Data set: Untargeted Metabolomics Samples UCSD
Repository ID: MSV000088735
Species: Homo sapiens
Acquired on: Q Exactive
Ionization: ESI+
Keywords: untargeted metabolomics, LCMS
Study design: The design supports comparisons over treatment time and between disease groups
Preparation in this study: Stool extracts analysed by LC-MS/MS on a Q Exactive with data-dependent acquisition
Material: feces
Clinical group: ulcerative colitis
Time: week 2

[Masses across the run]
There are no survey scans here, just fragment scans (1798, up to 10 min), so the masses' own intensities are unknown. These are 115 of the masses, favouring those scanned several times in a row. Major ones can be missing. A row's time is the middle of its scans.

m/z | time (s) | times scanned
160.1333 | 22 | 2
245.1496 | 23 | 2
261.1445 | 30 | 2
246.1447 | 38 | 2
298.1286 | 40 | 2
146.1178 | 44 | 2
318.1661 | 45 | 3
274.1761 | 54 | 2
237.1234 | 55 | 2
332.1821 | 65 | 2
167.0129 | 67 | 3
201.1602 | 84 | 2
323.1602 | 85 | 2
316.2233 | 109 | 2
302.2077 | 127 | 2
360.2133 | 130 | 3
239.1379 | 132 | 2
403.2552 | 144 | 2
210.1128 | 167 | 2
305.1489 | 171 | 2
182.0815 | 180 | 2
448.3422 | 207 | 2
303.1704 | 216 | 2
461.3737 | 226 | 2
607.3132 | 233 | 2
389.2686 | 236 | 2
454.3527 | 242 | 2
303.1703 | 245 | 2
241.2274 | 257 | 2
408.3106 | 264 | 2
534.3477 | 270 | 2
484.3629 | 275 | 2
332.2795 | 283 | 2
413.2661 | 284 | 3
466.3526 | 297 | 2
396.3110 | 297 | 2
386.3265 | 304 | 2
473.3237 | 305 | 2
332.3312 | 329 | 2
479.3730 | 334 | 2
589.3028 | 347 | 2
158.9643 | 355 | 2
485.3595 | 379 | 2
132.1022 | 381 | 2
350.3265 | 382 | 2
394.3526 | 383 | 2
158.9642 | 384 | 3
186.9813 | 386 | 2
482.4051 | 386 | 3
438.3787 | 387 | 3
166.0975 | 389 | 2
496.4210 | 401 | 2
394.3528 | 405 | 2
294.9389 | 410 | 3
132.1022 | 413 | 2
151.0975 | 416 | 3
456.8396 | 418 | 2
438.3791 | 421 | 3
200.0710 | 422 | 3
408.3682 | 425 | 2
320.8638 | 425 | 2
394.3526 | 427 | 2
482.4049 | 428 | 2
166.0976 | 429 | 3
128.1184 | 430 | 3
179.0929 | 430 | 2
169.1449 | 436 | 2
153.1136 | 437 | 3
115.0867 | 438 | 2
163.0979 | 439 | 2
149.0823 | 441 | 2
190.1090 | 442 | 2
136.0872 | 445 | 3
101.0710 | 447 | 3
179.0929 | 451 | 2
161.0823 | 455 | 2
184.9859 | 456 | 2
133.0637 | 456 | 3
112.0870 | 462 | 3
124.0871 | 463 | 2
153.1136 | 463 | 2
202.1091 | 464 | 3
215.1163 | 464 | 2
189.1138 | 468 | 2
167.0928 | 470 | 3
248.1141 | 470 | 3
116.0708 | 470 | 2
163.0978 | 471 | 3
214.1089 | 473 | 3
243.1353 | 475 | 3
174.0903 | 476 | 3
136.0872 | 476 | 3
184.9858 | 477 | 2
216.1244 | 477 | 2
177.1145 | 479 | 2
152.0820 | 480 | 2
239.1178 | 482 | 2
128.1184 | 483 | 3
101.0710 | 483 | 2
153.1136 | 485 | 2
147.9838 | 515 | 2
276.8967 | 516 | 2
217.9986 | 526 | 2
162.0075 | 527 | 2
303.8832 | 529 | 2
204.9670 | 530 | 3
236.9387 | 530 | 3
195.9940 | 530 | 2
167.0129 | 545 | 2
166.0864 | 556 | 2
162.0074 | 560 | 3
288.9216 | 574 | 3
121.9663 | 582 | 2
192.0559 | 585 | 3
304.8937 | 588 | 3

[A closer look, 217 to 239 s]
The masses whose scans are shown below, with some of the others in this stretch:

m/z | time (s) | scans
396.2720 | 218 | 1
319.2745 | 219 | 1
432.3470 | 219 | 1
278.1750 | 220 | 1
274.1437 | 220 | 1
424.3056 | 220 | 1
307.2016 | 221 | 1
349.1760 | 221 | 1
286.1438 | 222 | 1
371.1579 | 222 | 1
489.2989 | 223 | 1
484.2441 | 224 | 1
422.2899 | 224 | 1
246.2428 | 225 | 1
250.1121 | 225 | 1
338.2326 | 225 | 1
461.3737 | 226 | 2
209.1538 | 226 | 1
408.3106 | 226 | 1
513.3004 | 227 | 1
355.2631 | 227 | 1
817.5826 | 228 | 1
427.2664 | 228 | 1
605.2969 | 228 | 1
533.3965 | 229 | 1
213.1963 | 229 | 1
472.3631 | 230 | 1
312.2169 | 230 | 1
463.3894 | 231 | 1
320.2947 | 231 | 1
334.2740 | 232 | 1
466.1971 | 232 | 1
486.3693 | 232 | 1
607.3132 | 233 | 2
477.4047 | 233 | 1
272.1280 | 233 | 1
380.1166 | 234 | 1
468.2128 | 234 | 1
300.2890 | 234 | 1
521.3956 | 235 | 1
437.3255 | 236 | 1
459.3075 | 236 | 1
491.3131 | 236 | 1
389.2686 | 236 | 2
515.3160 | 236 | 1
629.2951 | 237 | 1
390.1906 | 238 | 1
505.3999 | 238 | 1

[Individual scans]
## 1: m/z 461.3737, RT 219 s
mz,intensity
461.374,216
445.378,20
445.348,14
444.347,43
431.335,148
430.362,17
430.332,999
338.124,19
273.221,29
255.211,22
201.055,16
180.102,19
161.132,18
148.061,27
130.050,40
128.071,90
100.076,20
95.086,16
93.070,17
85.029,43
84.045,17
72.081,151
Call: Likely formula C28H48N2O3 ([M+H]+, ion C28H49N2O3+).
Peak assignments:
  m/z 461.374 precursor
  m/z 444.347 C28H46NO3+ (NH3 lost)
  m/z 430.332 C27H44NO3+ (CH5N lost)
  m/z 128.071 C6H10NO2+
  m/z 85.029 C4H5O2+
  m/z 72.081 C4H10N+

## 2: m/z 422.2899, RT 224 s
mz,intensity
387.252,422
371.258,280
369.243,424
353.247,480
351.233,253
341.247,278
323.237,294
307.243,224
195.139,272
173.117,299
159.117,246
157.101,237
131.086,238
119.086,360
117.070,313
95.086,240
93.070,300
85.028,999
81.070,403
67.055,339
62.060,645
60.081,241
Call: CAR 17:4;O, C24H39NO5, [M+H]+; acylcarnitine by its class-specific fragments. The places of the oxygens and of any double bond are not determined.
Peak assignments:
  m/z 387.252 C24H35O4+ (H2O + NH3 lost)
  m/z 369.243 C24H33O3+ (2 H2O + NH3 lost)
  m/z 351.233 C24H31O2+
  m/z 341.247 C23H33O2+
  m/z 323.237 C23H31O+
  m/z 307.243 C23H31+
  m/z 195.139 C12H19O2+
  m/z 173.117 C9H17O3+
  m/z 159.117 C12H15+
  m/z 157.101 C12H13+
  m/z 131.086 C10H11+
  m/z 119.086 C9H11+
  m/z 117.070 C9H9+
  m/z 95.086 C7H11+
  m/z 93.070 C7H9+
  m/z 85.028 C4H5O2+
  m/z 81.070 C6H9+
  m/z 67.055 C5H7+
  m/z 62.060 C2H8NO+
  m/z 60.081 C3H10N+

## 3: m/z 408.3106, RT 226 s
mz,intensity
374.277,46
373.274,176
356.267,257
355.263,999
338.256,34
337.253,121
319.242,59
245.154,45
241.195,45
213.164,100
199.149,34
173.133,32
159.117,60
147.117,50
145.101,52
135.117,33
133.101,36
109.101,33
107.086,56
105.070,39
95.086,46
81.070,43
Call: Tentatively 7alpha-hydroxy-3-oxo-5beta-cholan-24-oate, CC(CCC(=O)O)C1CCC2C3C(O)CC4CC(=O)CCC4(C)C3CCC12C or a related isomer (C24H38O4, [M+NH4]+). Likely class: Steroids and steroid derivatives.
Peak assignments:
  m/z 373.274 C24H37O3+ (H2O + NH3 lost)
  m/z 355.263 C24H35O2+ (2 H2O + NH3 lost)
  m/z 337.253 C24H33O+
  m/z 319.242 C24H31+
  m/z 213.164 C16H21+
  m/z 159.117 C12H15+
  m/z 147.117 C11H15+
  m/z 145.101 C11H13+
  m/z 107.086 C8H11+
  m/z 95.086 C7H11+
  m/z 81.070 C6H9+

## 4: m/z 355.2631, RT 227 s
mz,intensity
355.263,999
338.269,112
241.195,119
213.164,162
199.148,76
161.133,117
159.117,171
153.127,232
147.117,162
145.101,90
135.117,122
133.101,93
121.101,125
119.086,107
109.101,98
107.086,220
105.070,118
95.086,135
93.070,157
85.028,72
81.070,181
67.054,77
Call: Comes out with scan 3, and the two masses fit one molecule, C24H38O4, as [M+NH4]+ there and [M+H-2H2O]+ here. That would make the ion C24H35O2+.
Peak assignments:
  m/z 355.263 precursor
  m/z 241.195 C18H25+
  m/z 213.164 C16H21+
  m/z 199.148 C15H19+
  m/z 161.133 C12H17+
  m/z 159.117 C12H15+
  m/z 153.127 C10H17O+
  m/z 147.117 C11H15+
  m/z 145.101 C11H13+
  m/z 135.117 C10H15+
  m/z 133.101 C10H13+
  m/z 121.101 C9H13+
  m/z 119.086 C9H11+
  m/z 109.101 C8H13+
  m/z 107.086 C8H11+
  m/z 105.070 C8H9+
  m/z 95.086 C7H11+
  m/z 93.070 C7H9+
  m/z 85.028 C4H5O2+
  m/z 81.070 C6H9+
  m/z 67.054 C5H7+

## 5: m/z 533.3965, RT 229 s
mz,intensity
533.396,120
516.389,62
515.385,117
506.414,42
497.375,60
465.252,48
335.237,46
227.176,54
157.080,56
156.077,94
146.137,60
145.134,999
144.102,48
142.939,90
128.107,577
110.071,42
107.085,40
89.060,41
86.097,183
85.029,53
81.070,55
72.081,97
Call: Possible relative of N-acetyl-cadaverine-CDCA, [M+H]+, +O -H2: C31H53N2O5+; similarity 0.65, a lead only. Candidate ion formulas, none certain: C31H53N2O5+ 0.27. Neutral losses: H2O to 515.385. By mass alone: 156.077 C6H10N3O2+, 145.134 C7H17N2O+, 128.107 C7H14NO+, 86.097 C5H12N+, 85.029 C4H5O2+, 81.070 C6H9+, 72.081 C4H10N+.

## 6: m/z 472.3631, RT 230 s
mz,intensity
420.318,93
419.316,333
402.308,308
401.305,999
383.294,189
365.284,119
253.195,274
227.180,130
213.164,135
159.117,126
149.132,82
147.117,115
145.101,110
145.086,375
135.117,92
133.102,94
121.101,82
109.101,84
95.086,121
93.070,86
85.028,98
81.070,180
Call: Likely formula C26H46O6 ([M+NH4]+, ion C26H50NO6+). Likely class: Steroids and steroid derivatives.
Peak assignments:
  m/z 419.316 C26H43O4+ (2 H2O + NH3 lost)
  m/z 401.305 C26H41O3+
  m/z 383.294 C26H39O2+
  m/z 253.195 C19H25+
  m/z 227.180 C17H23+
  m/z 213.164 C16H21+
  m/z 159.117 C12H15+
  m/z 149.132 C11H17+
  m/z 147.117 C11H15+
  m/z 145.101 C11H13+
  m/z 145.086 C7H13O3+
  m/z 135.117 C10H15+
  m/z 133.102 C10H13+
  m/z 121.101 C9H13+
  m/z 109.101 C8H13+
  m/z 95.086 C7H11+
  m/z 93.070 C7H9+
  m/z 85.028 C4H5O2+
  m/z 81.070 C6H9+
Possible structures for C26H46O6 [M+NH4]+ (probability):
  27-Norcholestanehexol, CC(CCC(O)C(O)CO)C1CCC2C3C(O)CC4CC(O)CCC4(C)C3CC(O)C12C 0.44
  none of these 0.56

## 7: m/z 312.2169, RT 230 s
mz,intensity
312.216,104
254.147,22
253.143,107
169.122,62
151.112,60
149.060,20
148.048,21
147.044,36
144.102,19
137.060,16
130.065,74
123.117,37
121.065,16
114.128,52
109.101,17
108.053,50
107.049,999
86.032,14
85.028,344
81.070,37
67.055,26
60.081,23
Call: The ion is C17H30NO4+.
Peak assignments:
  m/z 312.216 precursor
  m/z 253.143 C14H21O4+ (C3H9N lost)
  m/z 169.122 C10H17O2+
  m/z 151.112 C10H15O+
  m/z 130.065 C9H8N+
  m/z 114.128 C7H16N+
  m/z 107.049 C7H7O+
  m/z 85.028 C4H5O2+

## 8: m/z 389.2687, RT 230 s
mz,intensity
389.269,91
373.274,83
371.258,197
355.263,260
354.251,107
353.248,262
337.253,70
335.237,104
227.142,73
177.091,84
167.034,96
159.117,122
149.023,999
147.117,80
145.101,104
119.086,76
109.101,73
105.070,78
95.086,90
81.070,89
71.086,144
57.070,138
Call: The ion is C24H37O4+.
Peak assignments:
  m/z 389.269 precursor
  m/z 371.258 C24H35O3+ (H2O lost)
  m/z 353.248 C24H33O2+ (2 H2O lost)
  m/z 335.237 C24H31O+ (3 H2O lost)
  m/z 227.142 C16H19O+
  m/z 177.091 C11H13O2+
  m/z 167.034 C8H7O4+
  m/z 159.117 C12H15+
  m/z 149.023 C8H5O3+
  m/z 147.117 C11H15+
  m/z 145.101 C11H13+
  m/z 119.086 C9H11+
  m/z 109.101 C8H13+
  m/z 105.070 C8H9+
  m/z 95.086 C7H11+
  m/z 81.070 C6H9+
  m/z 71.086 C5H11+
  m/z 57.070 C4H9+

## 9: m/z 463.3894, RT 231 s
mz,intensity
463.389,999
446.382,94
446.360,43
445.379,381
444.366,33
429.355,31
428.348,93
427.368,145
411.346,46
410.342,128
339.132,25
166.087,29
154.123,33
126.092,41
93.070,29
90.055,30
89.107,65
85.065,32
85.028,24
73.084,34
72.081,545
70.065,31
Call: Likely formula C28H50N2O3 ([M+H]+, ion C28H51N2O3+). Likely class: Steroids and steroid derivatives.
Peak assignments:
  m/z 463.389 precursor
  m/z 445.379 C28H49N2O2+ (H2O lost)
  m/z 427.368 C28H47N2O+ (2 H2O lost)
  m/z 410.342 C28H44NO+ (2 H2O + NH3 lost)
  m/z 166.087 C9H12NO2+
  m/z 154.123 C9H16NO+
  m/z 126.092 C7H12NO+
  m/z 93.070 C7H9+
  m/z 90.055 C3H8NO2+
  m/z 89.107 C4H13N2+
  m/z 85.065 C5H9O+
  m/z 85.028 C4H5O2+
  m/z 72.081 C4H10N+
  m/z 70.065 C4H8N+

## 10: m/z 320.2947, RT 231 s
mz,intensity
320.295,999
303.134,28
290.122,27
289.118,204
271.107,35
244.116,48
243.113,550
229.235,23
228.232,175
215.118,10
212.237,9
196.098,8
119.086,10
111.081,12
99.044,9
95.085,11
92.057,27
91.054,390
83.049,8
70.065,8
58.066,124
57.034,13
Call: The ion is C21H38NO+. This scan alone may not settle the call.

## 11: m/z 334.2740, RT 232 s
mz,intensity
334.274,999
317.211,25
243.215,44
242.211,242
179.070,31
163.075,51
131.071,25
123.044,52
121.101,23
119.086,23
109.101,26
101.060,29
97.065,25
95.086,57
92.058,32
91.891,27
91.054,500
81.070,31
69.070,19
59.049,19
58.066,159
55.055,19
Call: Likely formula C21H36NO2 ([M]+, ion C21H36NO2+).
Peak assignments:
  m/z 334.274 precursor
  m/z 242.211 C14H28NO2+ (C7H8 lost)
  m/z 163.075 C10H11O2+
  m/z 123.044 C7H7O2+
  m/z 121.101 C9H13+
  m/z 119.086 C9H11+
  m/z 109.101 C8H13+
  m/z 101.060 C5H9O2+
  m/z 97.065 C6H9O+
  m/z 95.086 C7H11+
  m/z 91.054 C7H7+
  m/z 81.070 C6H9+
  m/z 58.066 C3H8N+
Possible structures for C21H36NO2 [M]+ (probability):
  C[N+](C)(CCCCCCCCCCCC(=O)O)Cc1ccccc1 (in silico) 0.22
  none of these 0.78

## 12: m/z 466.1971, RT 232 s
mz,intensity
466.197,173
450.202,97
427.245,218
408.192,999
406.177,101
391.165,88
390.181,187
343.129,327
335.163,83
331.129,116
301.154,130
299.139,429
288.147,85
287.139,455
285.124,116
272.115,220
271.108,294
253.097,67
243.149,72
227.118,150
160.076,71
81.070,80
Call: Ion formula probably C25H28N3O6+. Likely class: Tetrapyrroles and derivatives.
Peak assignments:
  m/z 466.197 precursor
  m/z 408.192 C23H26N3O4+ (C2H2O2 lost)
  m/z 406.177 C23H24N3O4+ (C2H4O2 lost)
  m/z 391.165 C23H23N2O4+ (C2H5NO2 lost)
  m/z 390.181 C23H24N3O3+ (C2H4O3 lost)
  m/z 343.129 C18H19N2O5+
  m/z 331.129 C17H19N2O5+
  m/z 301.154 C17H21N2O3+
  m/z 299.139 C17H19N2O3+
  m/z 287.139 C16H19N2O3+
  m/z 285.124 C16H17N2O3+
  m/z 272.115 C15H16N2O3+•
  m/z 271.108 C15H15N2O3+
  m/z 253.097 C15H13N2O2+
  m/z 243.149 C15H19N2O+
  m/z 227.118 C14H15N2O+
  m/z 160.076 C10H10NO+
  m/z 81.070 C6H9+
Possible structures for C25H27N3O6 [M+H]+ (probability):
  Uroerythrin, C=CC1=C(C)C(=O)N=C1C=c1[nH]c(=Cc2[nH]c(O)c(C)c2CCC(=O)O)c(CCC(=O)O)c1C 0.24
  C=CC1=C(C)C(=Cc2[nH]c(C=C3NC(=O)C(C)=C3CCC(=O)O)c(CCC(=O)O)c2C)NC1=O 0.18
  none of these 0.58

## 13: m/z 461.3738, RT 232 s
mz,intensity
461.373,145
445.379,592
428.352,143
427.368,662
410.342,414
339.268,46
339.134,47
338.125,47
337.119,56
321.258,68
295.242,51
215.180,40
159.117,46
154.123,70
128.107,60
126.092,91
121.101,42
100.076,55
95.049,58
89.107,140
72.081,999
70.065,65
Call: Likely Putrescine-CA, CC(CCC(=O)NCCCCN)C1CCC2C3C(O)CC4CC(O)CCC4(C)C3CC(O)C12C or a close isomer (C28H50N2O4, [M+H-H2O]+).

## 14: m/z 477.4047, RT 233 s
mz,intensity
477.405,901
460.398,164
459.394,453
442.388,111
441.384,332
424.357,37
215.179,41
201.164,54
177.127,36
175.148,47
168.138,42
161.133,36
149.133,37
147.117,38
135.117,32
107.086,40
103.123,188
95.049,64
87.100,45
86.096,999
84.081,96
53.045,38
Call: Likely formula C29H52N2O3 ([M+H]+, ion C29H53N2O3+). Likely class: Steroids and steroid derivatives.
Peak assignments:
  m/z 477.405 precursor
  m/z 459.394 C29H51N2O2+ (H2O lost)
  m/z 441.384 C29H49N2O+ (2 H2O lost)
  m/z 215.179 C16H23+
  m/z 201.164 C15H21+
  m/z 175.148 C13H19+
  m/z 168.138 C10H18NO+
  m/z 107.086 C8H11+
  m/z 103.123 C5H15N2+
  m/z 95.049 C6H7O+
  m/z 86.096 C5H12N+
  m/z 84.081 C5H10N+
Possible structures for C29H52N2O3 [M+H]+ (probability):
  CC(CCC(=O)NCCCCCN)C1CCC2C3CC(O)C4CC(O)CCC4(C)C3CCC12C (in silico) 0.10
  CC(CCC(=O)NCCCN(C)C)C1CCC2C3CCC4CC(O)CCC4(C)C3CC(O)C12C 0.05
  none of these 0.85

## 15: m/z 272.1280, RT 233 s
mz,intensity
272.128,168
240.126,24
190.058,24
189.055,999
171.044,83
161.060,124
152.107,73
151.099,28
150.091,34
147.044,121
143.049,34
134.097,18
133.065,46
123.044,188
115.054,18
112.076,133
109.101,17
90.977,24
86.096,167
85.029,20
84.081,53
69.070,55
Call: Likely formula C16H17NO3 ([M+H]+, ion C16H18NO3+).
Peak assignments:
  m/z 272.128 precursor
  m/z 189.055 C11H9O3+ (C5H9N lost)
  m/z 171.044 C11H7O2+
  m/z 161.060 C10H9O2+
  m/z 152.107 C9H14NO+
  m/z 147.044 C9H7O2+
  m/z 133.065 C9H9O+
  m/z 123.044 C7H7O2+
  m/z 112.076 C6H10NO+
  m/z 86.096 C5H12N+
  m/z 84.081 C5H10N+
  m/z 69.070 C5H9+
Possible structures for C16H17NO3 [M+H]+ (probability):
  O=C(C=CC=Cc1ccc(O)c(O)c1)N1C=CCCC1 (in silico) 0.15
  none of these 0.85

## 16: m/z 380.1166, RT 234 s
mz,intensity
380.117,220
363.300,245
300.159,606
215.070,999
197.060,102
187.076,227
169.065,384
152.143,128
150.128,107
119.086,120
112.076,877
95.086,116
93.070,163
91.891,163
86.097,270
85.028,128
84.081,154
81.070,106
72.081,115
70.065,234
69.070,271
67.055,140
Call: Ion formula probably C18H22NO6S+.
Peak assignments:
  m/z 380.117 precursor
  m/z 300.159 C18H22NO3+ (SO3 lost)
  m/z 215.070 C13H11O3+
  m/z 197.060 C13H9O2+
  m/z 187.076 C12H11O2+
  m/z 169.065 C12H9O+
  m/z 152.143 C10H18N+
  m/z 150.128 C10H16N+
  m/z 119.086 C9H11+
  m/z 112.076 C6H10NO+
  m/z 95.086 C7H11+
  m/z 93.070 C7H9+
  m/z 86.097 C5H12N+
  m/z 85.028 C4H5O2+
  m/z 84.081 C5H10N+
  m/z 81.070 C6H9+
  m/z 72.081 C4H10N+
  m/z 70.065 C4H8N+
  m/z 69.070 C5H9+
  m/z 67.055 C5H7+
Possible structures for C18H21NO6S [M+H]+ (probability):
  O=C(C=CC=CC=Cc1ccc(OS(=O)(=O)O)c(O)c1)N1CCCCC1 (in silico) 0.05
  O=C(C=CC=CC=Cc1ccc(O)c(OS(=O)(=O)O)c1)N1CCCCC1 (in silico) 0.05
  none of these 0.90

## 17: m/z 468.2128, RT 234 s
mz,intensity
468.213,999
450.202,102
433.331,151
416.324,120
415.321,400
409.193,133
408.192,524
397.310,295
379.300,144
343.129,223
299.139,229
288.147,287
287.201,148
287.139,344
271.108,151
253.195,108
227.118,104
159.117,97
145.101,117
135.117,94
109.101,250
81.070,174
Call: Likely formula C25H29N3O6 ([M+H]+, ion C25H30N3O6+). Likely class: Tetrapyrroles and derivatives.
Peak assignments:
  m/z 468.213 precursor
  m/z 450.202 C25H28N3O5+ (H2O lost)
  m/z 408.192 C23H26N3O4+ (C2H4O2 lost)
  m/z 343.129 C18H19N2O5+
  m/z 299.139 C17H19N2O3+
  m/z 288.147 C16H20N2O3+•
  m/z 287.201 C19H27O2+
  m/z 287.139 C16H19N2O3+
  m/z 271.108 C15H15N2O3+
  m/z 253.195 C19H25+
  m/z 227.118 C14H15N2O+
  m/z 159.117 C12H15+
  m/z 145.101 C11H13+
  m/z 135.117 C10H15+
  m/z 109.101 C8H13+
  m/z 81.070 C6H9+

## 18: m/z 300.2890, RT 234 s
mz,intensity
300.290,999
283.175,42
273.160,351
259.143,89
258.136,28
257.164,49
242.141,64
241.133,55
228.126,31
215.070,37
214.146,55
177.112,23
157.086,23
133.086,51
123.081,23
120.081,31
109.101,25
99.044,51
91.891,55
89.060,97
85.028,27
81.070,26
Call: Ion formula probably C18H38NO2+. This scan alone may not settle the call.

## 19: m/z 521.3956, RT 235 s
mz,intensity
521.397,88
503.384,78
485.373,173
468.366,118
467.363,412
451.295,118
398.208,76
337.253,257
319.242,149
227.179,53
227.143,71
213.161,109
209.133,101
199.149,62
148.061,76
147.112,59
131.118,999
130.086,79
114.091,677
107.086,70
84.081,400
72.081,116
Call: Likely formula C30H52N2O5 ([M+H]+, ion C30H53N2O5+). Likely class: Steroids and steroid derivatives.
Peak assignments:
  m/z 521.397 precursor
  m/z 503.384 C30H51N2O4+ (H2O lost)
  m/z 485.373 C30H49N2O3+ (2 H2O lost)
  m/z 467.363 C30H47N2O2+ (3 H2O lost)
  m/z 227.179 C17H23+
  m/z 227.143 C16H19O+
  m/z 209.133 C16H17+
  m/z 199.149 C15H19+
  m/z 148.061 C5H10NO4+
  m/z 147.112 C6H15N2O2+
  m/z 131.118 C6H15N2O+
  m/z 130.086 C6H12NO2+
  m/z 114.091 C6H12NO+
  m/z 107.086 C8H11+
  m/z 84.081 C5H10N+
  m/z 72.081 C4H10N+

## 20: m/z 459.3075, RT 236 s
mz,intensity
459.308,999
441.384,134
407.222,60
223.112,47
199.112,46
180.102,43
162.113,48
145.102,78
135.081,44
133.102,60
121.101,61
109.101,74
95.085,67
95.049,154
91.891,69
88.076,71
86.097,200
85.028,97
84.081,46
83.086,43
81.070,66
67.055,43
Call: By mass alone: 162.113 C7H16NO3+, 145.102 C11H13+, 135.081 C9H11O+, 133.102 C10H13+, 121.101 C9H13+, 109.101 C8H13+, 95.085 C7H11+, 95.049 C6H7O+, 88.076 C4H10NO+, 86.097 C5H12N+, 85.028 C4H5O2+, 84.081 C5H10N+, 83.086 C6H11+, 81.070 C6H9+, 67.055 C5H7+.

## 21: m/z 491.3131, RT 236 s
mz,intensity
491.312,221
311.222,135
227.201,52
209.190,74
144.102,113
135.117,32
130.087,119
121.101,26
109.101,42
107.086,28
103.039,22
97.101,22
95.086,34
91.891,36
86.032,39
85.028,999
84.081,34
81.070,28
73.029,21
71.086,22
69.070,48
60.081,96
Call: Candidate ion formulas, none certain: C27H43N2O6+ 0.09. By mass alone: 144.102 C7H14NO2+, 130.087 C6H12NO2+, 85.028 C4H5O2+, 60.081 C3H10N+.

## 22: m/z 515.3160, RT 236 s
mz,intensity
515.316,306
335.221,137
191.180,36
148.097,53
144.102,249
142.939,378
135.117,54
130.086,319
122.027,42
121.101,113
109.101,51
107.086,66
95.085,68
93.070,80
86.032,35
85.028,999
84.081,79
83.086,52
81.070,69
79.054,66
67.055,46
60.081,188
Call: By mass alone: 148.097 C6H14NO3+, 144.102 C7H14NO2+, 135.117 C10H15+, 130.086 C6H12NO2+, 121.101 C9H13+, 109.101 C8H13+, 107.086 C8H11+, 95.085 C7H11+, 93.070 C7H9+, 85.028 C4H5O2+, 84.081 C5H10N+, 83.086 C6H11+, 81.070 C6H9+, 79.054 C6H7+, 60.081 C3H10N+.

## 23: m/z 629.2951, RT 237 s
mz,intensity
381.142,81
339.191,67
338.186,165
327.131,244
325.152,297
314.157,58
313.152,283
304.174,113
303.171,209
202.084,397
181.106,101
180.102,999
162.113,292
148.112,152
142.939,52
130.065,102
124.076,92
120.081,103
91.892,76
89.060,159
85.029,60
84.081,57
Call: Likely formula C33H42N4O7 ([M+Na]+, ion C33H42N4NaO7+).
Peak assignments:
  m/z 338.186 C20H24N3O2+
  m/z 304.174 C12H27NNaO6+
  m/z 303.171 C17H23N2O3+
  m/z 202.084 C10H13NNaO2+
  m/z 180.102 C10H14NO2+
  m/z 162.113 C7H16NO3+
  m/z 148.112 C10H14N+
  m/z 130.065 C9H8N+
  m/z 124.076 C7H10NO+
  m/z 120.081 C8H10N+
  m/z 85.029 C4H5O2+
  m/z 84.081 C5H10N+

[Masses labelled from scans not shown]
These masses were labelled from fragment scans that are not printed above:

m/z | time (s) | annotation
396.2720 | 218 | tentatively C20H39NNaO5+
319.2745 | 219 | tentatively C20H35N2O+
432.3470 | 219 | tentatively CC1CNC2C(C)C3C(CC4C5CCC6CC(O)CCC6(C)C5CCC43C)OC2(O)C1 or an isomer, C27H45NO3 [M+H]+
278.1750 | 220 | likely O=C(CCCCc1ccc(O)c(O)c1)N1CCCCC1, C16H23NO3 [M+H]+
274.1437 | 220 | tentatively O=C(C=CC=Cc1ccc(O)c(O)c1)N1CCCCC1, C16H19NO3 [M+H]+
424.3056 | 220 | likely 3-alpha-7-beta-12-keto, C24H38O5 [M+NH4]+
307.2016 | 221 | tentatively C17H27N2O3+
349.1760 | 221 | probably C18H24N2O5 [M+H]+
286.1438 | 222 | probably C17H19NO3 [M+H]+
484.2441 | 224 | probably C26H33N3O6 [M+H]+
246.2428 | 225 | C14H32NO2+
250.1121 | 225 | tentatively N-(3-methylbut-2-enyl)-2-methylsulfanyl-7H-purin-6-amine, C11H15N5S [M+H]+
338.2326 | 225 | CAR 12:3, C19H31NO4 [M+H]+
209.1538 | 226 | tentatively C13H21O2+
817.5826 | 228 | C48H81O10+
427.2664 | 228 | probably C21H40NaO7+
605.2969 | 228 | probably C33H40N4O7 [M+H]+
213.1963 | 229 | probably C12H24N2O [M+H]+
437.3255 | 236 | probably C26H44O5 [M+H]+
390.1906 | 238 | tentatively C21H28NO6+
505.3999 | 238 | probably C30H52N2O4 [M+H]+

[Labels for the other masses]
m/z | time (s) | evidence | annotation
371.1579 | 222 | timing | probably [M+Na]+ of the molecule that gives 349.1760 (C18H24N2O5)
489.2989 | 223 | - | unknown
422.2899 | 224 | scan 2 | CAR 17:4;O, C24H39NO5 [M+H]+
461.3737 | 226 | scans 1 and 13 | likely Putrescine-CA or an isomer, C28H50N2O4 [M+H-H2O]+
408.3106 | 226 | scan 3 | tentatively 7alpha-hydroxy-3-oxo-5beta-cholan-24-oate or an isomer, C24H38O4 [M+NH4]+
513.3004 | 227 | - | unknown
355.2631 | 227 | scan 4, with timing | probably [M+H-2H2O]+ of the molecule that gives 408.3106 (tentatively 7alpha-hydroxy-3-oxo-5beta-cholan-24-oate or an isomer)
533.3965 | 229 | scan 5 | unknown
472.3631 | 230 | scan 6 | probably C26H46O6 [M+NH4]+
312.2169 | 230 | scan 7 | C17H30NO4+
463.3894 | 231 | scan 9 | probably C28H50N2O3 [M+H]+
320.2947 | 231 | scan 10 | probably C21H38NO+
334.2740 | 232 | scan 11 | probably C21H36NO2 [M]+
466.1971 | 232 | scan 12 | tentatively C25H28N3O6+
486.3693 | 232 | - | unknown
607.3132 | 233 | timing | probably [M+H]+ of the molecule that gives 629.2951 (C33H42N4O7)
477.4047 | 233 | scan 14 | probably C29H52N2O3 [M+H]+
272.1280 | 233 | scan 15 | probably C16H17NO3 [M+H]+
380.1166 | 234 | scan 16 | tentatively C18H22NO6S+
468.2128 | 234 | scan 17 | probably C25H29N3O6 [M+H]+
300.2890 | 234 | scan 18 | tentatively C18H38NO2+
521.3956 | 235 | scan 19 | probably C30H52N2O5 [M+H]+
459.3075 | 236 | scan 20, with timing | probably [M+Na]+ of the molecule that gives 437.3255 (C26H44O5)
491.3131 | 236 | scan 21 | unknown
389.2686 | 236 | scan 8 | C24H37O4+
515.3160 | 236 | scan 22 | unknown
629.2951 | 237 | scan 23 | probably C33H42N4O7 [M+Na]+

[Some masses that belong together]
- At 221 s, 2 masses probably come from one molecule, C18H24N2O5: 349.1760 [M+H]+ and 371.1579 [M+Na]+.
- At 226 s, 2 masses probably come from one molecule, tentatively 7alpha-hydroxy-3-oxo-5beta-cholan-24-oate or an isomer (C24H38O4): 408.3106 [M+NH4]+ and 355.2631 [M+H-2H2O]+.
- At 236 s, 2 masses probably come from one molecule, C26H44O5: 437.3255 [M+H]+ and 459.3075 [M+Na]+.
- At 237 s, 2 masses probably come from one molecule, C33H42N4O7: 629.2951 [M+Na]+ and 607.3132 [M+H]+.